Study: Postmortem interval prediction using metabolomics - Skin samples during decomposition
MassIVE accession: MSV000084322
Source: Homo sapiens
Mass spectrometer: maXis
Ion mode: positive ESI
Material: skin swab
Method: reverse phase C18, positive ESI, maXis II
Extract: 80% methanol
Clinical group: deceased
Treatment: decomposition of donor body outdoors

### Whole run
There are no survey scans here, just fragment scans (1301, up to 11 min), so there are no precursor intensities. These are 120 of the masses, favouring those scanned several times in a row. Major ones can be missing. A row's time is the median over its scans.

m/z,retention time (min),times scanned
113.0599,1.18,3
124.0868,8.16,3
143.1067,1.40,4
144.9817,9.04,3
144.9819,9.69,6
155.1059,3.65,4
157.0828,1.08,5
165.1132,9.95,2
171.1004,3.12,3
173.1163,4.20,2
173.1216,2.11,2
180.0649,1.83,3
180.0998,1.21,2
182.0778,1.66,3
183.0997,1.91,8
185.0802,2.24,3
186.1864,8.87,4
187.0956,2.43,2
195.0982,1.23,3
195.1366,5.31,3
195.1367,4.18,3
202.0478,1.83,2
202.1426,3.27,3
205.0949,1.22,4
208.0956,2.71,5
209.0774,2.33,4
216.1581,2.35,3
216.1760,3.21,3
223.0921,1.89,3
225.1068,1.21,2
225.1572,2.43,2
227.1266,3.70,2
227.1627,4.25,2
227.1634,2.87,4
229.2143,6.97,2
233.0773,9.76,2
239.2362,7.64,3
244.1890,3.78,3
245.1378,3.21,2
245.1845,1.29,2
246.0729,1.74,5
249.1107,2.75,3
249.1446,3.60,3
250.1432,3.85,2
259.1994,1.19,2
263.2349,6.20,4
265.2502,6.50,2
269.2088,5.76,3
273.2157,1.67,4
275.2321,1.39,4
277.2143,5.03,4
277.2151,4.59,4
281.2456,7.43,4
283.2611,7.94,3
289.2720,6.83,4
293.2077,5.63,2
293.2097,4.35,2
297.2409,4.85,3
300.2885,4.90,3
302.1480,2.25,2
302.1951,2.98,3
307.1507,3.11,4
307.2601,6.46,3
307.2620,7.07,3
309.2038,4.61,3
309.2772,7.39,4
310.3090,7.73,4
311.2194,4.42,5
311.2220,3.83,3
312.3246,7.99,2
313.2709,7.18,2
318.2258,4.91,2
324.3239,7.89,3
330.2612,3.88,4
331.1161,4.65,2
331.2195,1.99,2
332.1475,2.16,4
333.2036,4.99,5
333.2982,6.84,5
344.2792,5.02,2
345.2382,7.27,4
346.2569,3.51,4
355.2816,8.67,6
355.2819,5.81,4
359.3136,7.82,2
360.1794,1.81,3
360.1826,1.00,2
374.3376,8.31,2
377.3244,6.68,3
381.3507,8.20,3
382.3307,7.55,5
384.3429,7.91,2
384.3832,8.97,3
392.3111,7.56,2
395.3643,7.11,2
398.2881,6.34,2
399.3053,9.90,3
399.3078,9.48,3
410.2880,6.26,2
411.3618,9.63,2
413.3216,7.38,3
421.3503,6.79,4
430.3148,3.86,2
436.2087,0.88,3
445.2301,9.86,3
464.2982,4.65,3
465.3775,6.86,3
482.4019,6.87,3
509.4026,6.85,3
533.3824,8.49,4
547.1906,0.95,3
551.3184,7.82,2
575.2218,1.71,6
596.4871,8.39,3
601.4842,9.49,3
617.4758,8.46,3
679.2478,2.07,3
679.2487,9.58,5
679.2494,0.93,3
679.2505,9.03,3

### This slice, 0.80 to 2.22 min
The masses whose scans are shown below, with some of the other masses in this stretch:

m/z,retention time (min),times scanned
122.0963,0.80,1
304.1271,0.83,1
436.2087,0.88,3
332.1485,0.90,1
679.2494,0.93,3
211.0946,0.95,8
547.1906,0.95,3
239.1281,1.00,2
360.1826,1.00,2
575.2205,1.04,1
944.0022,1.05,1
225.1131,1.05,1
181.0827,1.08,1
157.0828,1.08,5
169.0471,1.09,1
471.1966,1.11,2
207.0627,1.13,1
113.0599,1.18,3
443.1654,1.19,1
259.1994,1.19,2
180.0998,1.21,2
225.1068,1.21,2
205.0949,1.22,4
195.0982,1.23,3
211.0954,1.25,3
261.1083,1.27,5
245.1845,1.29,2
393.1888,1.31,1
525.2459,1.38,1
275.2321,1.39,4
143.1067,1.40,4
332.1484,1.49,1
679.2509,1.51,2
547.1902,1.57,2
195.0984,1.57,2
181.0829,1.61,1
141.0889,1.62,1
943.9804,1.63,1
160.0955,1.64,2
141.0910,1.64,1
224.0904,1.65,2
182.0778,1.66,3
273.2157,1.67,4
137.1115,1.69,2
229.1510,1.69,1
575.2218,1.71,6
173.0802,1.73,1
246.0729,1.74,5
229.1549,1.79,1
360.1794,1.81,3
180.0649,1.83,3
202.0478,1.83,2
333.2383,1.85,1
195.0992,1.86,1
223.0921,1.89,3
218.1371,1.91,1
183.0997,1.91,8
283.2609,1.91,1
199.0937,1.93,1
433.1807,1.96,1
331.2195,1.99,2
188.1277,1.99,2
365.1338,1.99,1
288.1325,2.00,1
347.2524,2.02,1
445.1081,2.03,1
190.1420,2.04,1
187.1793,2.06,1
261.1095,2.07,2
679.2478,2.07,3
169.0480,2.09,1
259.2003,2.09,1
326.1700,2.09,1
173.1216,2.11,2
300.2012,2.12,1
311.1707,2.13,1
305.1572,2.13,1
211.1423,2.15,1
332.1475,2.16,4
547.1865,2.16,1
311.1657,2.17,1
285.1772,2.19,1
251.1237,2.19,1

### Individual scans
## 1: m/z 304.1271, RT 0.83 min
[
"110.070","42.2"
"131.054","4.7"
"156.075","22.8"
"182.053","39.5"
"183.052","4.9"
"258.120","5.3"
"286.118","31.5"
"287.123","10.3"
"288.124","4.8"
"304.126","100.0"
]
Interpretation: C15H18N3O4+; most likely C15H17N3O4 as [M+H]+. No structure assigned. A better scan would help confirm this. Estimated probability 0.75.
Peak formulas, by exact mass: 110.070 = C5H8N3+ | 156.075 = C6H10N3O2+ | 286.118 = C15H16N3O3+ | 304.126 = precursor

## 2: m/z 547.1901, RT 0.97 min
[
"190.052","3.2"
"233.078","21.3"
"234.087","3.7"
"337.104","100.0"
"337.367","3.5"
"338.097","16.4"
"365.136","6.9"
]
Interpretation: Ranked ion formulas (unconfirmed): C26H31N2O11+ 0.08.

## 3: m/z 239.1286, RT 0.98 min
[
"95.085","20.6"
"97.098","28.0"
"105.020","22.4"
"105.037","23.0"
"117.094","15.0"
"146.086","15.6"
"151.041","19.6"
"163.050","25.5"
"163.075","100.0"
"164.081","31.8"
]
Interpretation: Best ion formula, uncertain: C13H19O4+.

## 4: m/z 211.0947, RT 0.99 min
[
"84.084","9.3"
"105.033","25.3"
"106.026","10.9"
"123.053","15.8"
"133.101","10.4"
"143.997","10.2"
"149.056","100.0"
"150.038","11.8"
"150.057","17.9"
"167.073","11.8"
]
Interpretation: The ion is C11H15O4+. A better scan would help confirm this. Much of the strong signal is not assigned to this ion.

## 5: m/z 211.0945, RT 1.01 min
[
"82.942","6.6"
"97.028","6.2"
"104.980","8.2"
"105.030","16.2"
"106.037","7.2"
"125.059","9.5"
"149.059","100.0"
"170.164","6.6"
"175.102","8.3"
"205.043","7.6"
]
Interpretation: [M+H]+ of C11H14O4, probably 2-(2-Hydroxyethoxy)ethyl benzoate, O=C(OCCOCCO)c1ccccc1. Estimated probability 0.71. Class: Benzene and substituted derivatives. A better scan would help confirm this.
Candidates for C11H14O4 [M+H]+, with the chance of each: 71% 2-(2-Hydroxyethoxy)ethyl benzoate, O=C(OCCOCCO)c1ccccc1 | 29% something else
Peak formulas, by exact mass: 97.028 = C5H5O2+ | 125.059 = C7H9O2+ | 149.059 = C9H9O2+ (piece *CCOC(=O)c1ccccc1)

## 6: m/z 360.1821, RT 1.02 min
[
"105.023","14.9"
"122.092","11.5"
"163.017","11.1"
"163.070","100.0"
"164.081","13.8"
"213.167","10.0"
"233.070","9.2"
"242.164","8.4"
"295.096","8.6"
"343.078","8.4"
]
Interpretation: The ion is C20H26NO5+. A better scan would help confirm this. Much of the strong signal is not assigned to this ion.

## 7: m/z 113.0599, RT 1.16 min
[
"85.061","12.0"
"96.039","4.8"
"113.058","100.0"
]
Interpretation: The ion is C6H9O2+. A better scan would help confirm this.

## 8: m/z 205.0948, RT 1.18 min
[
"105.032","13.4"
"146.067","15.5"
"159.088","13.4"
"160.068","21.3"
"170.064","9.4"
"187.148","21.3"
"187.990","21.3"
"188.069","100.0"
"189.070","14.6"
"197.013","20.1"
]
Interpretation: Best ion formula, uncertain: C11H13N2O2+.

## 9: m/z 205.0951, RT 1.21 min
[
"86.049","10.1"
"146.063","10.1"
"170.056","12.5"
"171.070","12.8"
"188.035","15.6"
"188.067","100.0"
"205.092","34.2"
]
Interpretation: Best ion formula, uncertain: C11H13N2O2+.

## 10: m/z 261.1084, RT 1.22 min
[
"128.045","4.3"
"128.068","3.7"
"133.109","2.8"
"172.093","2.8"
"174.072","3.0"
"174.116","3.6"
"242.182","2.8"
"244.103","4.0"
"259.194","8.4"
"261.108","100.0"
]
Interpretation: The ion is C13H18NaO4+. Another ion of the same compound would help confirm this.

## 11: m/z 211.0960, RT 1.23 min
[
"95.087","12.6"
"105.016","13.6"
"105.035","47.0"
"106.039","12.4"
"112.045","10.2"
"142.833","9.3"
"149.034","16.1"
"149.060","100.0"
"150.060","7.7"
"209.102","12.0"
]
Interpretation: [M+H]+ of C11H14O4; best candidate, uncertain: 2-(2-Hydroxyethoxy)ethyl benzoate, O=C(OCCOCCO)c1ccccc1. A better scan would help confirm this. Estimated probability 0.52.
Candidates for C11H14O4 [M+H]+, with the chance of each: 52% 2-(2-Hydroxyethoxy)ethyl benzoate, O=C(OCCOCCO)c1ccccc1 | 3% 2-(1-hydroxyethoxy)ethyl benzoate, CC(O)OCCOC(=O)c1ccccc1 | 45% something else
Peak formulas, by exact mass: 105.035 = C7H5O+ | 149.060 = C9H9O2+

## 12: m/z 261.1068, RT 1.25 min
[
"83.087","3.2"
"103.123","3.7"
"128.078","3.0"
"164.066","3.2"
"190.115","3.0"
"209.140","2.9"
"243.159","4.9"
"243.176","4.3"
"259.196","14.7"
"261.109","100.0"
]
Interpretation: Low-mass fragments fit 103.123 C5H15N2+, 83.087 C6H11+.

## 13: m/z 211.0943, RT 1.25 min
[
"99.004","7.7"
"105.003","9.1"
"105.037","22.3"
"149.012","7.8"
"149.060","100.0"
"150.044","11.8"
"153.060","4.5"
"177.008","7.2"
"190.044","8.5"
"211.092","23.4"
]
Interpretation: [M+H]+ of C11H14O4; best candidate, uncertain: 2-(2-Hydroxyethoxy)ethyl benzoate, O=C(OCCOCCO)c1ccccc1. Estimated probability 0.57.
Candidates for C11H14O4 [M+H]+, with the chance of each: 57% 2-(2-Hydroxyethoxy)ethyl benzoate, O=C(OCCOCCO)c1ccccc1 | 43% something else
Peak formulas, by exact mass: 149.060 = C9H9O2+

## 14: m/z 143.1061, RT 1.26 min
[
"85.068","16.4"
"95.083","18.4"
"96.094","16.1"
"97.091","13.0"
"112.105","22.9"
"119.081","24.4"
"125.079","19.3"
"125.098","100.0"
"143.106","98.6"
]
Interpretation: Best ion formula, uncertain: C8H15O2+.

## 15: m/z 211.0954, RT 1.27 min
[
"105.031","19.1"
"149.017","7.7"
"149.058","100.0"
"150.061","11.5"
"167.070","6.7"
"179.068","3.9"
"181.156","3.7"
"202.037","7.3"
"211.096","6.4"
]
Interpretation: [M+H]+ of C11H14O4, probably 2-(2-Hydroxyethoxy)ethyl benzoate, O=C(OCCOCCO)c1ccccc1. Estimated probability 0.76. Class: Benzene and substituted derivatives. A better scan would help confirm this.
Candidates for C11H14O4 [M+H]+, with the chance of each: 76% 2-(2-Hydroxyethoxy)ethyl benzoate, O=C(OCCOCCO)c1ccccc1 | 24% something else
Peak formulas, by exact mass: 149.058 = C9H9O2+ (piece *CCOC(=O)c1ccccc1) | 167.070 = C9H11O3+ | 211.096 = precursor

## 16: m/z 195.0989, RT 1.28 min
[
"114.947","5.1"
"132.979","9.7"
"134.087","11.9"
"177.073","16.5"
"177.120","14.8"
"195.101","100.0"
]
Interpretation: Best ion formula, uncertain: C9H16NaO3+. A better scan would help confirm this.

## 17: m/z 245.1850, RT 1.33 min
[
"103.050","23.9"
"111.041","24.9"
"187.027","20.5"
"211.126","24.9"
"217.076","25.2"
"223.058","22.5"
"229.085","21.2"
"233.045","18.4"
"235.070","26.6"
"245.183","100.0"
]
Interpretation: No annotation.

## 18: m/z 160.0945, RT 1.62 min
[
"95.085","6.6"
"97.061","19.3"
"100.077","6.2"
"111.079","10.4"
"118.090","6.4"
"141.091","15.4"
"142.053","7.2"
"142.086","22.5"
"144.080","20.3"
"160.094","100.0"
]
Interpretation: Losses from the precursor: H2O to 142.086.

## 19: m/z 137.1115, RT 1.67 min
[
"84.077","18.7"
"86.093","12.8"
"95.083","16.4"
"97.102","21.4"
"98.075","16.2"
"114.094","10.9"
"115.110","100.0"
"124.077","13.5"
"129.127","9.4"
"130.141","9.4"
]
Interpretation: Not annotated.

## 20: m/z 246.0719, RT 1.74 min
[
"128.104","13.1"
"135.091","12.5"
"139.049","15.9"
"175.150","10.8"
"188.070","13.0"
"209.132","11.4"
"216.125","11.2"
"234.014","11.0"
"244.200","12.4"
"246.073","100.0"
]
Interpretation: Best ion formula, uncertain: C11H13NNaO4+. Another ion of the same compound would help confirm this.

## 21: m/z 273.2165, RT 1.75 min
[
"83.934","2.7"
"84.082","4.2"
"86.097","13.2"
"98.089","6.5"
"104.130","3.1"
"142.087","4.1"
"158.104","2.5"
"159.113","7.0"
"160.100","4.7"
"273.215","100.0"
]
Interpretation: Low-mass fragments fit 86.097 C5H12N+, 84.082 C5H10N+. Commonly read as 86.097 (leucine or isoleucine immonium), 84.082 (lysine or pipecolate immonium), though other structures fit.

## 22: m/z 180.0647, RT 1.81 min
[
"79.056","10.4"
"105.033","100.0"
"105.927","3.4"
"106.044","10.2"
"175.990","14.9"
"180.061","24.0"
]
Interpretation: Best ion formula, uncertain: C9H10NO3+. A better scan would help confirm this. Estimated probability 0.86.
Peak formulas, by exact mass: 105.033 = C7H5O+

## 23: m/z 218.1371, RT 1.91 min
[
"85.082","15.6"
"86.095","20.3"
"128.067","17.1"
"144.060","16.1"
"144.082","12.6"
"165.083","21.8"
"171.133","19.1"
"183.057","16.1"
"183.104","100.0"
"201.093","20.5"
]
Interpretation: The ion is C10H20NO4+. A better scan would help confirm this. Much of the strong signal is not assigned to this ion.

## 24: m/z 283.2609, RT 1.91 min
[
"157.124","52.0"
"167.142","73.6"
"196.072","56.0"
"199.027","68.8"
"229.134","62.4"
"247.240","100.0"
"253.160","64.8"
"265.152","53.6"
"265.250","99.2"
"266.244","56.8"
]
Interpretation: Best ion formula, uncertain: C18H35O2+.

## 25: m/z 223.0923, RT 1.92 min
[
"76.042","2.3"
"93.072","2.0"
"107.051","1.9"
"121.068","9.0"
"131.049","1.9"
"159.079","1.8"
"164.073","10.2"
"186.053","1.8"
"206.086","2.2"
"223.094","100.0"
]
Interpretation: Best ion formula, uncertain: C10H16NaO4+. A better scan would help confirm this.

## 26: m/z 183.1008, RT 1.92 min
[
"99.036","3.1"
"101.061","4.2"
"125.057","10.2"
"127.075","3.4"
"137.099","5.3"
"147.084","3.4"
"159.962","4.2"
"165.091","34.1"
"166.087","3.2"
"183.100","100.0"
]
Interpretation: C10H15O3+; most likely C10H14O3 as [M+H]+. No structure assigned. Estimated probability 0.84.
Peak formulas, by exact mass: 101.061 = C5H9O2+ | 127.075 = C7H11O2+ | 165.091 = C10H13O2+ | 183.100 = precursor

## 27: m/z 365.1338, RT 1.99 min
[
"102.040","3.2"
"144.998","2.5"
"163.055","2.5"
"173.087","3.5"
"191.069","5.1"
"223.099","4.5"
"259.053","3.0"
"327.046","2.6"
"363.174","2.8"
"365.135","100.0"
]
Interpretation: Best ion formula, uncertain: C20H22NaO5+. Another ion of the same compound would help confirm this.

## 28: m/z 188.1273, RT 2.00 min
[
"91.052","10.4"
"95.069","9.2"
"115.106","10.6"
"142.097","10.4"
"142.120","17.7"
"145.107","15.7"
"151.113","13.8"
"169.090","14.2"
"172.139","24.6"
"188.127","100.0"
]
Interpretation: The ion is C9H18NO3+. A better scan would help confirm this.

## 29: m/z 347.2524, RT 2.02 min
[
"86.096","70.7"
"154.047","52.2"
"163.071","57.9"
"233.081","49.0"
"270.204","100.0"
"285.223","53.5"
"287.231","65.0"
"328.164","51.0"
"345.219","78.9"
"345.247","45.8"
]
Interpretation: Losses from the precursor: C2H4O2 to 287.231. Low-mass fragments fit 86.096 C5H12N+. Commonly read as 86.096 (leucine or isoleucine immonium), though other structures fit.

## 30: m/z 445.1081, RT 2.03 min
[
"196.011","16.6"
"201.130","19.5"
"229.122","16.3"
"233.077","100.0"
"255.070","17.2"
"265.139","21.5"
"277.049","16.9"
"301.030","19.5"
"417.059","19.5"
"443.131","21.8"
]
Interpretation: Tentatively Oc1ccc(C2Oc3cc(OC4OCC(O)C(O)C4O)cc(O)c3CC2O)cc1O or a related isomer (C20H22O10, [M+Na]+). Another ion of the same compound would help confirm this. Estimated probability 0.54.
Peak formulas, by exact mass: 233.077 = C11H14NaO4+ | 255.070 = C8H15O9+ | 301.030 = C13H10NaO7+

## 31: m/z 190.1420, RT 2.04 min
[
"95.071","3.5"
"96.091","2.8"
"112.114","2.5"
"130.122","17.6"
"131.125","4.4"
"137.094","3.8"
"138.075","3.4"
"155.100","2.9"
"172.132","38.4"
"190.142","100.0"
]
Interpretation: C9H20NO3+; most likely C9H19NO3 as [M+H]+. No structure assigned. Estimated probability 0.92. Class: Carboxylic acids and derivatives. A better scan would help confirm this.
Peak formulas, by exact mass: 112.114 = C7H14N+ | 130.122 = C7H16NO+ | 172.132 = C9H18NO2+ | 190.142 = precursor

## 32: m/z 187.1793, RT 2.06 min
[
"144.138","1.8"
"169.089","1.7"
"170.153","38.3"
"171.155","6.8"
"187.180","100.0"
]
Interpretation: C10H23N2O+; most likely C10H22N2O as [M+H]+. No structure assigned. Estimated probability 0.91. Class: Carboximidic acids and derivatives. A better scan would help confirm this.
Peak formulas, by exact mass: 144.138 = C8H18NO+ | 170.153 = C10H20NO+ | 187.180 = precursor

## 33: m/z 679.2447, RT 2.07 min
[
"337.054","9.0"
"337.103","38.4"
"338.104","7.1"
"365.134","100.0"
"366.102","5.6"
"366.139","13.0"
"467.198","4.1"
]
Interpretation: Best ion formula, uncertain: C35H35N8O5S+. A better scan would help confirm this. Estimated probability 0.65.
Candidates for C35H34N8O5S [M+H]+, with the chance of each: 21% [C-]#[N+]C(=Cc1cc2c(s1)-c1ccc(N(C)CCOC(=O)NCc3ccc(COc4nc(N)nc5nc[nH]c45)cc3)cc1C2(C)C)C(=O)OC | 6% COC(=O)C(C#N)=Cc1cc2c(s1)-c1ccc(N(C)CCOC(=O)NCc3ccc(COc4nc(N)nc5nc[nH]c45)cc3)cc1C2(C)C | 73% something else

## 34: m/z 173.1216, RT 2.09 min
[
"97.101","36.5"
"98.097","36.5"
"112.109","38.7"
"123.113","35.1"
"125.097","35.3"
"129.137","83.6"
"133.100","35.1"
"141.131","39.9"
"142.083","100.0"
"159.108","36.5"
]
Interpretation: Low-mass fragments fit 98.097 C6H12N+, 97.101 C7H13+.

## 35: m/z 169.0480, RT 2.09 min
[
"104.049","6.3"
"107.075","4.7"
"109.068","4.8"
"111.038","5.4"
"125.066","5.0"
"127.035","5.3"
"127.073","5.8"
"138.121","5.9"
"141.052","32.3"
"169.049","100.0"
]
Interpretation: Best ion formula, uncertain: C8H9O4+. A better scan would help confirm this.

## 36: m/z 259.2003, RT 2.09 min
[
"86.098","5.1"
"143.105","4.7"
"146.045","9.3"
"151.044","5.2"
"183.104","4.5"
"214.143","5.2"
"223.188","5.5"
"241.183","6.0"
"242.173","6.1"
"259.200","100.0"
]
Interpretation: Best ion formula, uncertain: C13H27N2O3+. A better scan would help confirm this.

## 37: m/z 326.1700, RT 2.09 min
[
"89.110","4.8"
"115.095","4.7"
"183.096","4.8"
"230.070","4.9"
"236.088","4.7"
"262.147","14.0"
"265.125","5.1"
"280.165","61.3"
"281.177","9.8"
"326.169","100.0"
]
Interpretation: Losses from the precursor: CH2O2 to 280.165. Ranked ion formulas (unconfirmed): C15H24N3O5+ 0.48.

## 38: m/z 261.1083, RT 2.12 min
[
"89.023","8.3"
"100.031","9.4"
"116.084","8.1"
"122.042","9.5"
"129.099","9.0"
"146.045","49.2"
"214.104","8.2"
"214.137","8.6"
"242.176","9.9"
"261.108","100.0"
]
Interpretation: Low-mass fragments fit 89.023 C3H5O3+.

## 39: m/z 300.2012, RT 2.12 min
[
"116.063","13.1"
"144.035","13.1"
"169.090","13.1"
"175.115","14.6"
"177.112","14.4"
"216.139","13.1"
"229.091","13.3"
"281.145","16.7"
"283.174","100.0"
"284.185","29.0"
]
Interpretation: The ion is C12H30NO7+. A better scan would help confirm this.

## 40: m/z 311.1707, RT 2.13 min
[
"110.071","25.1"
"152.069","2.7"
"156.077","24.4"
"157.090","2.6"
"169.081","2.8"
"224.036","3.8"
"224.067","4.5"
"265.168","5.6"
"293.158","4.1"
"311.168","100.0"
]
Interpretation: Best ion formula, uncertain: C14H23N4O4+. Estimated probability 0.65.
Candidates for C14H22N4O4 [M+H]+, with the chance of each: 11% CC(=O)NCCCCCC(=O)NC(Cc1cnc[nH]1)C(=O)O (in silico) | 89% something else
Peak formulas, by exact mass: 110.071 = C5H8N3+ | 156.077 = C6H10N3O2+ | 224.067 = C9H10N3O4+ | 265.168 = C13H21N4O2+ | 293.158 = C14H21N4O3+ | 311.168 = precursor

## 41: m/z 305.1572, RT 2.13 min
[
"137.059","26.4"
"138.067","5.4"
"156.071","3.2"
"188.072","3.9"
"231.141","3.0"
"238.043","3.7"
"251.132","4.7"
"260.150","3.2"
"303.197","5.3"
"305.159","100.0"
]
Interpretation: Best ion formula, uncertain: C12H26NaO7+. Another ion of the same compound would help confirm this.

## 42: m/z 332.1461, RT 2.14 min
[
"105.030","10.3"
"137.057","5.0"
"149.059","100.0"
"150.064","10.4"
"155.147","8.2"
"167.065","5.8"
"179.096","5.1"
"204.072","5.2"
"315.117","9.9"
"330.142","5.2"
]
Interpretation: Best ion formula, uncertain: C18H22NO5+. A better scan would help confirm this. Estimated probability 0.83.
Peak formulas, by exact mass: 149.059 = C9H9O2+

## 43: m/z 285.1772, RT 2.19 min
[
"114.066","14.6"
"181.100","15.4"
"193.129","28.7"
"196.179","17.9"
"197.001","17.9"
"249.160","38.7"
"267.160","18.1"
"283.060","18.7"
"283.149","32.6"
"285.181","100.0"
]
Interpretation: No annotation.

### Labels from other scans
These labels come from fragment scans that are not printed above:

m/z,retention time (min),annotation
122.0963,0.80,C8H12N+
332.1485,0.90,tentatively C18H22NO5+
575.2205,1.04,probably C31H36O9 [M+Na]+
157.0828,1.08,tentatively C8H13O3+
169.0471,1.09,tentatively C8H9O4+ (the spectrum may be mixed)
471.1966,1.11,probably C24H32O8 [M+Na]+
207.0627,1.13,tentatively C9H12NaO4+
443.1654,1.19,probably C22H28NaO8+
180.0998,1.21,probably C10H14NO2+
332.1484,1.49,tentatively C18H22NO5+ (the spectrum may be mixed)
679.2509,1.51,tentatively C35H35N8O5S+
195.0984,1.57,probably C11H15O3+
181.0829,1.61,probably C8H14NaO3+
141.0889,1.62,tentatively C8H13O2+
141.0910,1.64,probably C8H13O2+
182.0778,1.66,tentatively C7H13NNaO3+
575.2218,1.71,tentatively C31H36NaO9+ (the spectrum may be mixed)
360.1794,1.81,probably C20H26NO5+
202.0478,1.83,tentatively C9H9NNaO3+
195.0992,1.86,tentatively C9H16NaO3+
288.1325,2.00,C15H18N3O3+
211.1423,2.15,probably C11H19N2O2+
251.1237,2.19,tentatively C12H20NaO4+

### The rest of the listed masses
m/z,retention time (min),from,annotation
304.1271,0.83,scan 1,probably C15H17N3O4 [M+H]+
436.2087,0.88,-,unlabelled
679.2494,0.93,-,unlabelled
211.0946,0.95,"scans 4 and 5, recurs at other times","likely 2-(2-Hydroxyethoxy)ethyl benzoate, C11H14O4 [M+H]+, usually a lab contaminant (perhaps background, or a peak's tail)"
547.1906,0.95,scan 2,unlabelled
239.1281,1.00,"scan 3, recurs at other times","tentatively C13H19O4+ (perhaps background, or a peak's tail)"
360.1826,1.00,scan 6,probably C20H26NO5+ (the spectrum may be mixed)
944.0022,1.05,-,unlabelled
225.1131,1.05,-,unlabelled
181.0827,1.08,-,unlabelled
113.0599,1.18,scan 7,probably C6H9O2+
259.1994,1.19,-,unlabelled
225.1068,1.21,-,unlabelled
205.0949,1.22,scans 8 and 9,tentatively C11H13N2O2+
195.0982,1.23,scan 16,tentatively C9H16NaO3+
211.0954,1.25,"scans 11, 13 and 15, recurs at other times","likely 2-(2-Hydroxyethoxy)ethyl benzoate, C11H14O4 [M+H]+, usually a lab contaminant (perhaps background, or a peak's tail)"
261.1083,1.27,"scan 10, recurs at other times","probably C13H18NaO4+ (perhaps background, or a peak's tail)"
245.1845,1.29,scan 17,unlabelled
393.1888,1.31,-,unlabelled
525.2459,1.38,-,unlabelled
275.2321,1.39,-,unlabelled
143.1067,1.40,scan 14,tentatively C8H15O2+
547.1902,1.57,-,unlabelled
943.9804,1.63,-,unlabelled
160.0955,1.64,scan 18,unlabelled
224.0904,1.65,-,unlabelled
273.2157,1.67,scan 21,unlabelled
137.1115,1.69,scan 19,unlabelled
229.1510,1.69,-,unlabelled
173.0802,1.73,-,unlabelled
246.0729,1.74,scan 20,tentatively C11H13NNaO4+
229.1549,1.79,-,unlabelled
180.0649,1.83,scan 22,tentatively C9H10NO3+
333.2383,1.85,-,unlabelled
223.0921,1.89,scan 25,tentatively C10H16NaO4+
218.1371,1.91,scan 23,probably C10H20NO4+ (the spectrum may be mixed)
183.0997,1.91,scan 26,probably C10H14O3 [M+H]+
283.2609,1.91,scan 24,tentatively C18H35O2+
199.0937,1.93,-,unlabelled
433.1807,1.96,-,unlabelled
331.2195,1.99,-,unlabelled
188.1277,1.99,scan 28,probably C9H18NO3+
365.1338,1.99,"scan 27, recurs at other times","tentatively C20H22NaO5+ (perhaps background, or a peak's tail)"
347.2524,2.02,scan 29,unlabelled
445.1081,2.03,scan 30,"tentatively Oc1ccc(C2Oc3cc(OC4OCC(O)C(O)C4O)cc(O)c3CC2O)cc1O or an isomer, C20H22O10 [M+Na]+"
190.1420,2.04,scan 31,probably C9H19NO3 [M+H]+
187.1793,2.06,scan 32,probably C10H22N2O [M+H]+
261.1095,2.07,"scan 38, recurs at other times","unlabelled (perhaps background, or a peak's tail)"
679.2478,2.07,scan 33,tentatively C35H35N8O5S+
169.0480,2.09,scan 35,tentatively C8H9O4+
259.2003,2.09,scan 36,tentatively C13H27N2O3+
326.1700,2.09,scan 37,unlabelled
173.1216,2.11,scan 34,unlabelled
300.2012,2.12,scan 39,probably C12H30NO7+
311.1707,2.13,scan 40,tentatively C14H23N4O4+
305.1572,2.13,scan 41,tentatively C12H26NaO7+
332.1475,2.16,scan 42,tentatively C18H22NO5+
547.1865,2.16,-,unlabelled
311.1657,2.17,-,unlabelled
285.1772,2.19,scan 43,unlabelled